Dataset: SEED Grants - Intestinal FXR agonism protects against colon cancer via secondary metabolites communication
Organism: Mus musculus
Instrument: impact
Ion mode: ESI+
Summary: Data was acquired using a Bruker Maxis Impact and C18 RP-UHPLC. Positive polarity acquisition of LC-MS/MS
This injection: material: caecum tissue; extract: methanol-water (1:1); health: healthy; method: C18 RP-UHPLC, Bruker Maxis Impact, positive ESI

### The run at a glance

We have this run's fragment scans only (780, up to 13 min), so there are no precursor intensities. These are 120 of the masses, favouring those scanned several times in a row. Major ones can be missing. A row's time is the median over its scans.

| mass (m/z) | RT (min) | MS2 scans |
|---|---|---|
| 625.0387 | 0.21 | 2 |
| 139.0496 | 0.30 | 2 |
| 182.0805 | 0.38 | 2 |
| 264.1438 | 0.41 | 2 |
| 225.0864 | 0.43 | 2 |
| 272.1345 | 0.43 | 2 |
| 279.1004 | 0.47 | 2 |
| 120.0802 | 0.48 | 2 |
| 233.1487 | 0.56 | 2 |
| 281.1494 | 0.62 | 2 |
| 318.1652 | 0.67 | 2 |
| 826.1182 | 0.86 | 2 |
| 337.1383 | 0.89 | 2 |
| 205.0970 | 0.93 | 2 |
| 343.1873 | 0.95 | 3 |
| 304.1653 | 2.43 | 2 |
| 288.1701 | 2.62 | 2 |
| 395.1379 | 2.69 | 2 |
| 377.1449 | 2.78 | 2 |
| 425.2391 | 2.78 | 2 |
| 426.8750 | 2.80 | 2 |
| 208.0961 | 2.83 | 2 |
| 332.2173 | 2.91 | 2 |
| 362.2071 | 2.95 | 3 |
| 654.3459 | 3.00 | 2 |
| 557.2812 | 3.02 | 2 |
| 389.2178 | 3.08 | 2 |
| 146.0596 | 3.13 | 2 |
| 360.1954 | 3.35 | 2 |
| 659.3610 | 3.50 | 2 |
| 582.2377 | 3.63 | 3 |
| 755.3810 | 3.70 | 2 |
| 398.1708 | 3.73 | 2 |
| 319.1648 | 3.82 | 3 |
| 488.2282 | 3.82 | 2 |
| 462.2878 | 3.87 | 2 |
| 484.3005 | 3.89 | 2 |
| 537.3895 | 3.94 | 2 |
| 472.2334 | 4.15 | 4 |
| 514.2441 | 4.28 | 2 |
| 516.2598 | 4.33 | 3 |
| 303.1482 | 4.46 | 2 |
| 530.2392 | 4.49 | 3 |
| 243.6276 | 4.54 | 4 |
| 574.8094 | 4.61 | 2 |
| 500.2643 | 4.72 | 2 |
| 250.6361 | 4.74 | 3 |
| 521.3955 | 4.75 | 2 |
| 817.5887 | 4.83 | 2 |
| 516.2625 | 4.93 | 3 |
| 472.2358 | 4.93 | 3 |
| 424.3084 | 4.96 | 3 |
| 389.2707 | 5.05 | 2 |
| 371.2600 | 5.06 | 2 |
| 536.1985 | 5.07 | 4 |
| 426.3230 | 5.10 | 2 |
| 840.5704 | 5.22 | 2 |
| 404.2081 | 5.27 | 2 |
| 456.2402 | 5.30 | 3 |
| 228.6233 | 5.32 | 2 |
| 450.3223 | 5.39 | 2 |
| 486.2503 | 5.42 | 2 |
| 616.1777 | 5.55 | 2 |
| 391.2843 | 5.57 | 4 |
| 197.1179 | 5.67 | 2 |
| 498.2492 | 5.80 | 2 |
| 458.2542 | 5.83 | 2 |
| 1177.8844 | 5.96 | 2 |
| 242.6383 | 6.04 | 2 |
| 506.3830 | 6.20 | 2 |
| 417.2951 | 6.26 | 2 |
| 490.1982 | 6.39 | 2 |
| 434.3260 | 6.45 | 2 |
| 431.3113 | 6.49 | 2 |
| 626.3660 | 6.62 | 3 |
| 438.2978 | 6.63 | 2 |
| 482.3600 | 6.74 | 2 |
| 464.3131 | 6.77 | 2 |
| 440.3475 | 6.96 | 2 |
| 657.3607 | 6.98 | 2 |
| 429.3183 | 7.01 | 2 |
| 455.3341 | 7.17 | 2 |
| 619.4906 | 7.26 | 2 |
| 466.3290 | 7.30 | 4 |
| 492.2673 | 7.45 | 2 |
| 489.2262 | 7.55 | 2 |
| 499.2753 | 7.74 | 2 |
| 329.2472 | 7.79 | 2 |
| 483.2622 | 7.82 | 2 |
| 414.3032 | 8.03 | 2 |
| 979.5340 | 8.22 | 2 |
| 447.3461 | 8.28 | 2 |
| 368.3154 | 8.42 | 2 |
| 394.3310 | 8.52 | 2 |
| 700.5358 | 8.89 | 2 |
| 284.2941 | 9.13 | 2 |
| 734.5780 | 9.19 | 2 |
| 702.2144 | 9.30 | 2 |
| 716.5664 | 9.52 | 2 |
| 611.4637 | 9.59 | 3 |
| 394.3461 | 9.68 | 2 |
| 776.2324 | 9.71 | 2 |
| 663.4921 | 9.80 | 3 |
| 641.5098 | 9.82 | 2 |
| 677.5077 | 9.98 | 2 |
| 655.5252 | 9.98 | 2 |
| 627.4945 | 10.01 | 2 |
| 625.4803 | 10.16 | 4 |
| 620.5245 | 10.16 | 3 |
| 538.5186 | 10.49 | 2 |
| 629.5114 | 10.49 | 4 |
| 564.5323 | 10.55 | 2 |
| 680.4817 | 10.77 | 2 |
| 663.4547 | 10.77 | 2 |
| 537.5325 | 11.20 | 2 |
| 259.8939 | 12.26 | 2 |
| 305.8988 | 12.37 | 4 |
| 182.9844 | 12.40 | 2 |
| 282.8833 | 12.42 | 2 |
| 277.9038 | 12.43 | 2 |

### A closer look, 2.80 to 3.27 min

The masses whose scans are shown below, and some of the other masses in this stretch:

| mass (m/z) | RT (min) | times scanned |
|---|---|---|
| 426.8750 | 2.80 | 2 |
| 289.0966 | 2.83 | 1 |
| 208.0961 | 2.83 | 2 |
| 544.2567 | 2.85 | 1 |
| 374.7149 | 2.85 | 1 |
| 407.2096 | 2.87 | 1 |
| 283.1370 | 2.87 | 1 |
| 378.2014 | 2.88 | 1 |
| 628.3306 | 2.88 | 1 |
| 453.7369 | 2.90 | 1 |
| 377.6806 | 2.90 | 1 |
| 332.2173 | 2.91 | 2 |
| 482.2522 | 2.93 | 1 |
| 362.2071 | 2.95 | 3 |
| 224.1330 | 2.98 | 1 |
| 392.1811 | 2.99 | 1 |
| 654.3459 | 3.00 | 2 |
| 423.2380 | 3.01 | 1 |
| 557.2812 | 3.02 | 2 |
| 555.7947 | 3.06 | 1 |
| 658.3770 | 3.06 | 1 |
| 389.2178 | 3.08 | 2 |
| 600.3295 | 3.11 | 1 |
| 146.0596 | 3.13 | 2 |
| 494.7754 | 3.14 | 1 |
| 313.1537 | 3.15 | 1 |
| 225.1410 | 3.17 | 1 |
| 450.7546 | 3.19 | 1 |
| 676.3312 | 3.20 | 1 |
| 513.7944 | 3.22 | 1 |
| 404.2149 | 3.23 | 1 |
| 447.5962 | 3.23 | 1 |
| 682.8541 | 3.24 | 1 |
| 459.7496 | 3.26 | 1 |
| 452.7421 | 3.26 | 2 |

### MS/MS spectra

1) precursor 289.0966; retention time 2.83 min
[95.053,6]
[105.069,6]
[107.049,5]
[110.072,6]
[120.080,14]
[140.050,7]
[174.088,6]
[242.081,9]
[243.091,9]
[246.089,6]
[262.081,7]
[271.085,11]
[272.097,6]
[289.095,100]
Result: Neutral losses: H2O to 271.085, HNCO to 246.089, CH2O2 to 243.091. Assigned product ions: 271.085 C18H11N2O+, 246.089 C17H12NO+, 243.091 C17H11N2+, 140.050 C10H6N+. Ion C18H13N2O2+, likely [M+H]+ of C18H12N2O2; structure open.

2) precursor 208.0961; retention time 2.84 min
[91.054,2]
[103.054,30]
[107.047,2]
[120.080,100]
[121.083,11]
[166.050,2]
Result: Fragment formulas: 120.080 C8H10N+, 103.054 C8H7+. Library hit: N-acetylphenylalanine; C11H13NO3; [M+H]+; CC(=O)NC(Cc1ccccc1)C(=O)O. Compound class: Organic acids and derivatives / Carboxylic acids and derivatives.

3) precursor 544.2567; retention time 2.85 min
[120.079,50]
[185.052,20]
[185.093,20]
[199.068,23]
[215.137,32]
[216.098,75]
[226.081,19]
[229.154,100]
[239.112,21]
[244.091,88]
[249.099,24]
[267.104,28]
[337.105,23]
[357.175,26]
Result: No confident match or formula.

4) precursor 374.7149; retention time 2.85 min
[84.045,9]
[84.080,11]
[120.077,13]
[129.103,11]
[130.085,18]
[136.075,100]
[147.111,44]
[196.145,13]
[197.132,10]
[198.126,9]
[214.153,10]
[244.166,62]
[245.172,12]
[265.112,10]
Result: Low-mass fragments fit 129.103 C6H13N2O+, 84.080 C5H10N+, 84.045 C4H6NO+.

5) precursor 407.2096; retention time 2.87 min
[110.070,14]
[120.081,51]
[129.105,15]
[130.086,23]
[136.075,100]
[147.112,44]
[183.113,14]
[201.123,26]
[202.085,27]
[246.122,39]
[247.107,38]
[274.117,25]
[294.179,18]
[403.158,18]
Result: Low-mass fragments fit 147.112 C6H15N2O2+, 130.086 C6H12NO2+, 120.081 C8H10N+.

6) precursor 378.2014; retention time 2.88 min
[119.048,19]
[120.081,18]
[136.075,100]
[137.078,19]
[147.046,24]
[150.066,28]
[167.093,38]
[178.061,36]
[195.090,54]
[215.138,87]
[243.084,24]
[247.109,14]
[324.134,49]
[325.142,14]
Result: Fragments: 215.138 C10H19N2O3+, 178.061 C8H8N3O2+, 150.066 C7H8N3O+, 136.075 C8H10NO+, 120.081 C8H10N+. Ion C19H28N3O5+, likely [M+H]+ of C19H27N3O5; structure open.
Possible structures for C19H27N3O5 [M+H]+ (probability):
- Tyr-Pro-Val, CC(C)C(NC(=O)C1CCCN1C(=O)C(N)Cc1ccc(O)cc1)C(=O)O: 40%
- not listed: 60%

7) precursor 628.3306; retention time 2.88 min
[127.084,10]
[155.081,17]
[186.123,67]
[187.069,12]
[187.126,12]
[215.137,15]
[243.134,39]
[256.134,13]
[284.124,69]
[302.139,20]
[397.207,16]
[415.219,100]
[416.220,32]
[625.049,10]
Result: Ion C27H46N7O10+, likely [M+H]+ of C27H45N7O10; structure open. This scan alone may not settle the call.

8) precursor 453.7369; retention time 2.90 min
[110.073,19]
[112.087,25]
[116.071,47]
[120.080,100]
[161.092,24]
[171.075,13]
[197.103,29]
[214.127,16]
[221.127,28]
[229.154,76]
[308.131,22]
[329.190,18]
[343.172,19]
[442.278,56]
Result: Low-mass fragments fit 120.080 C8H10N+.

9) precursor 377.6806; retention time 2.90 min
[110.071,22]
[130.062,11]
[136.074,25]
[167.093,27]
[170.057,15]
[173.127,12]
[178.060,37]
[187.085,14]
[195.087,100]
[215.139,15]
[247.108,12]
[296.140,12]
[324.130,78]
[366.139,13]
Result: No annotation.

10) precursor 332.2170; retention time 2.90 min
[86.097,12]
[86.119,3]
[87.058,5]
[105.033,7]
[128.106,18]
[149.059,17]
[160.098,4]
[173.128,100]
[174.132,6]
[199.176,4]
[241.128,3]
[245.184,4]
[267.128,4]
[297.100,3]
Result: Assigned product ions: 173.128 C8H17N2O2+, 128.106 C7H14NO+. Tentative composition C15H30N3O5+.
Possible structures for C15H29N3O5 [M+H]+ (probability):
- Ser-Leu-Leu, CC(C)CC(NC(=O)C(CC(C)C)NC(=O)C(N)CO)C(=O)O: 21%
- Ser-Ile-Ile, CCC(C)C(NC(=O)C(NC(=O)C(N)CO)C(C)CC)C(=O)O: 10%
- Thr-Val-Leu, CC(C)CC(NC(=O)C(NC(=O)C(N)C(C)O)C(C)C)C(=O)O: 7%
- Ser-Ile-Leu, CCC(C)C(NC(=O)C(N)CO)C(=O)NC(CC(C)C)C(=O)O: 6%
- not listed: 56%

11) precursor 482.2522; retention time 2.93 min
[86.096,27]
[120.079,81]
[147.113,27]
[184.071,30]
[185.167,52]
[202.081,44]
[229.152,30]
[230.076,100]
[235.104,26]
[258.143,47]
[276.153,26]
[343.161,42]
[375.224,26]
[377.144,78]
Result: Low-mass fragments fit 86.096 C5H12N+.

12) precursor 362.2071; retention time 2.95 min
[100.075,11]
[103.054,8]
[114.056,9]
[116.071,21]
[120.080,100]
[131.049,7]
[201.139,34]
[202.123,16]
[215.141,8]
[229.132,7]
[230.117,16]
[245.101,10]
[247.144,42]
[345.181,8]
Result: Assigned ions: 247.144 C14H19N2O2+, 201.139 C13H17N2+, 120.080 C8H10N+, 116.071 C5H10NO2+. [M+H]+ of C19H27N3O4; a weak lead is Val-Phe-Pro, CC(C)C(N)C(=O)NC(Cc1ccccc1)C(=O)N1CCCC1C(=O)O or something close to it.
Possible structures for C19H27N3O4 [M+H]+ (probability):
- Val-Phe-Pro, CC(C)C(N)C(=O)NC(Cc1ccccc1)C(=O)N1CCCC1C(=O)O: 7%
- Phe-Val-Pro, CC(C)C(NC(=O)C(N)Cc1ccccc1)C(=O)N1CCCC1C(=O)O: 5%
- not listed: 88%

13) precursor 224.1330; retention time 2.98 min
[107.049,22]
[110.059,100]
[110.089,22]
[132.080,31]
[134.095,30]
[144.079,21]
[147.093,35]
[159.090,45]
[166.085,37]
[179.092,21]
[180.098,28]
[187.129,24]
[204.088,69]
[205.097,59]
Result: Unknown.

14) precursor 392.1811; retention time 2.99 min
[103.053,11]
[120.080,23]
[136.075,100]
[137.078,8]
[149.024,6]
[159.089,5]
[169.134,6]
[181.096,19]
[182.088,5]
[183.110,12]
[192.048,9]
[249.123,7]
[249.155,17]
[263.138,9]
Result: Assigned product ions: 181.096 C9H13N2O2+, 136.075 C8H10NO+, 120.080 C8H10N+. Tentative composition C19H26N3O6+.

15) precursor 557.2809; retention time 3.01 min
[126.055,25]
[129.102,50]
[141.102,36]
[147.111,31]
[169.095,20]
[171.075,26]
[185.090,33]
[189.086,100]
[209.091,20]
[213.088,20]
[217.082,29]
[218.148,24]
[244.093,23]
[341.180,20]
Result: Low-mass fragments fit 171.075 C7H11N2O3+, 147.111 C6H15N2O2+, 141.102 C7H13N2O+, 129.102 C6H13N2O+.

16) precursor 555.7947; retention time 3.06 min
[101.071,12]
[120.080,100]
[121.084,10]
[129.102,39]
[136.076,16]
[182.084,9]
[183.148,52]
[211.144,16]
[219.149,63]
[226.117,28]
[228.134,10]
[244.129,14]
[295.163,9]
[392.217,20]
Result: Low-mass fragments fit 136.076 C8H10NO+, 120.080 C8H10N+, 101.071 C4H9N2O+.

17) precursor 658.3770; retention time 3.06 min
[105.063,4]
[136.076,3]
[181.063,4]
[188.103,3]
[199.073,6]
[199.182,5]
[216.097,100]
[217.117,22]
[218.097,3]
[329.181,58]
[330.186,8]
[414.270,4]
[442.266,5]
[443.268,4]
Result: Assigned ions: 217.117 C9H17N2O4+, 216.097 C8H14N3O4+. Ion C29H52N7O10+, likely [M+H]+ of C29H51N7O10; structure open. Likely class: Polypeptides.

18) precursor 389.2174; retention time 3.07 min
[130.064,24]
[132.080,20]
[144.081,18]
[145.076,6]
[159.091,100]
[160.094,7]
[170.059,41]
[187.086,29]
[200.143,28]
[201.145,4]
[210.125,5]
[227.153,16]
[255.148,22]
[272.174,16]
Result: Peaks explained: 187.086 C11H11N2O+, 170.059 C11H8NO+, 159.091 C10H11N2+. [M+H]+ of C20H28N4O4; a weak lead is CC(C)CC(NC(=O)C(N)Cc1c[nH]c2ccccc12)C(=O)NC(C)C(=O)O or something close to it.
Possible structures for C20H28N4O4 [M+H]+ (probability):
- CC(C)CC(NC(=O)C(N)Cc1c[nH]c2ccccc12)C(=O)NC(C)C(=O)O: 32%
- CCC(C)C(NC(=O)C(N)Cc1c[nH]c2ccccc12)C(=O)NC(C)C(=O)O: 5%
- not listed: 63%

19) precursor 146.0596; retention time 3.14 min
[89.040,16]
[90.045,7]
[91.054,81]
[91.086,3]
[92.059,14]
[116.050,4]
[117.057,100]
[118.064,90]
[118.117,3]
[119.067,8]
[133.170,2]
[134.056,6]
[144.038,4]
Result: Assigned product ions: 118.064 C8H8N+, 91.054 C7H7+. Ion formula C9H8NO+; adduct and structure open.

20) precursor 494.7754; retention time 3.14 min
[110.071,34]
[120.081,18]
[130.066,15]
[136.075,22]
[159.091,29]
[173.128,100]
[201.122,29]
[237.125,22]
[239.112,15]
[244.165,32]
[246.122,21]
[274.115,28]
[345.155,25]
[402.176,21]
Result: Low-mass fragments fit 159.091 C10H11N2+, 120.081 C8H10N+, 110.071 C5H8N3+.

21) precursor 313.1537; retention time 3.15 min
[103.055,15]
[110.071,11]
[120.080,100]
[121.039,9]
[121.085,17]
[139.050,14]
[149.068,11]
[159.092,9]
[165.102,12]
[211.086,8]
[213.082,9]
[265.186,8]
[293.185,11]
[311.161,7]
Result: Assigned ions: 165.102 C9H13N2O+, 159.092 C10H11N2+, 139.050 C6H7N2O2+, 121.039 C6H5N2O+, 120.080 C8H10N+, 103.055 C8H7+. Ion C18H21N2O3+, likely [M+H]+ of C18H20N2O3; structure open. Likely class: Carboxylic acids and derivatives.
Possible structures for C18H20N2O3 [M+H]+ (probability):
- Phe-Phe, NC(Cc1ccccc1)C(=O)NC(Cc1ccccc1)C(=O)O: 38%
- not listed: 62%

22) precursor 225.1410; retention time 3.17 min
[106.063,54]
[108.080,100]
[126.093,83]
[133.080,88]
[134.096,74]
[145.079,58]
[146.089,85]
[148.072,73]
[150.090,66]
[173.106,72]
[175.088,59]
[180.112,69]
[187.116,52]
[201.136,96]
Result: Low-mass fragments fit 134.096 C9H12N+, 108.080 C7H10N+.

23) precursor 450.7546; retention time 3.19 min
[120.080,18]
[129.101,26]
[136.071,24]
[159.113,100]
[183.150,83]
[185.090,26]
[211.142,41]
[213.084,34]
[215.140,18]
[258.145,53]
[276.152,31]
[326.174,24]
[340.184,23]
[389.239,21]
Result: Low-mass fragments fit 120.080 C8H10N+.

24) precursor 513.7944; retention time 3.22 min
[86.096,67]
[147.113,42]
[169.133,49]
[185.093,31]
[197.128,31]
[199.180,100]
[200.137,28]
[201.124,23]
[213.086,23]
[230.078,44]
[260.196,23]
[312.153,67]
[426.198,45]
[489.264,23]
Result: Low-mass fragments fit 86.096 C5H12N+.

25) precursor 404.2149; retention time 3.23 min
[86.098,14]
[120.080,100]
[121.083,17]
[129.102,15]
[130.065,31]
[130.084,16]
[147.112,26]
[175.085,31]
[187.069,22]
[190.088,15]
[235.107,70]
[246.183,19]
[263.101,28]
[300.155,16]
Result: Low-mass fragments fit 147.112 C6H15N2O2+, 130.065 C9H8N+, 120.080 C8H10N+.

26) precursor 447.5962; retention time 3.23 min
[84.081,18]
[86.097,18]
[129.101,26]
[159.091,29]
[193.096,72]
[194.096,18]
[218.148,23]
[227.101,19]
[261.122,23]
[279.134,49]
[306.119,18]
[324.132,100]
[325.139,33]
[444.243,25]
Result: Low-mass fragments fit 159.091 C10H11N2+, 84.081 C5H10N+.

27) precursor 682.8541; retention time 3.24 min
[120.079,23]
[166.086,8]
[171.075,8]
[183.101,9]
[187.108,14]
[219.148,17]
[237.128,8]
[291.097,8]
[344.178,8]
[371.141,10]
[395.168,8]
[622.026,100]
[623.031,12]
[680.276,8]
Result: Low-mass fragments fit 171.075 C7H11N2O3+.

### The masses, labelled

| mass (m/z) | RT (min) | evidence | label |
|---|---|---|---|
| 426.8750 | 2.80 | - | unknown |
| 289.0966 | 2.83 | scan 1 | probably C18H12N2O2 [M+H]+ |
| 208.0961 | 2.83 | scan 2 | putatively N-acetylphenylalanine, C11H13NO3 [M+H]+ |
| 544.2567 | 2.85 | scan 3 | unknown |
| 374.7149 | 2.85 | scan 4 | unknown |
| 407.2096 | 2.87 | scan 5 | unknown |
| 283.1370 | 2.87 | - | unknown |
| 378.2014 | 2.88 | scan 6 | probably C19H27N3O5 [M+H]+ |
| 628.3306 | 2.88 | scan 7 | probably C27H45N7O10 [M+H]+ |
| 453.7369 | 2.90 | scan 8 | unknown |
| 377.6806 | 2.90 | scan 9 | unknown |
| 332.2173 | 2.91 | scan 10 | tentatively C15H30N3O5+ |
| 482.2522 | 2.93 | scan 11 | unknown |
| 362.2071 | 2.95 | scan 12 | tentatively Val-Phe-Pro or an isomer, C19H27N3O4 [M+H]+ |
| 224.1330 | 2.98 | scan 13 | unknown |
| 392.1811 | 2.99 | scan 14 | tentatively C19H26N3O6+ |
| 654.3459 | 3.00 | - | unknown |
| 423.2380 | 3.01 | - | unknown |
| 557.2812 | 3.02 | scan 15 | unknown |
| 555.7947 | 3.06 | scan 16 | unknown |
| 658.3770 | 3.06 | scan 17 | probably C29H51N7O10 [M+H]+ |
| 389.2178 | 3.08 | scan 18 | tentatively CC(C)CC(NC(=O)C(N)Cc1c[nH]c2ccccc12)C(=O)NC(C)C(=O)O or an isomer, C20H28N4O4 [M+H]+ |
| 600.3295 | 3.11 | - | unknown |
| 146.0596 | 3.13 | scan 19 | C9H8NO+ |
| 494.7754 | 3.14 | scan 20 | unknown |
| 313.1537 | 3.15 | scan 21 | probably C18H20N2O3 [M+H]+ |
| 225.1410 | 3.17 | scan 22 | unknown |
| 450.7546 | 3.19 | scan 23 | unknown |
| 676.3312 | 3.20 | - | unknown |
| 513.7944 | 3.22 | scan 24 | unknown |
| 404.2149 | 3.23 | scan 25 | unknown |
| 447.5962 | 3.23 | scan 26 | unknown |
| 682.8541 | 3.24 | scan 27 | unknown |
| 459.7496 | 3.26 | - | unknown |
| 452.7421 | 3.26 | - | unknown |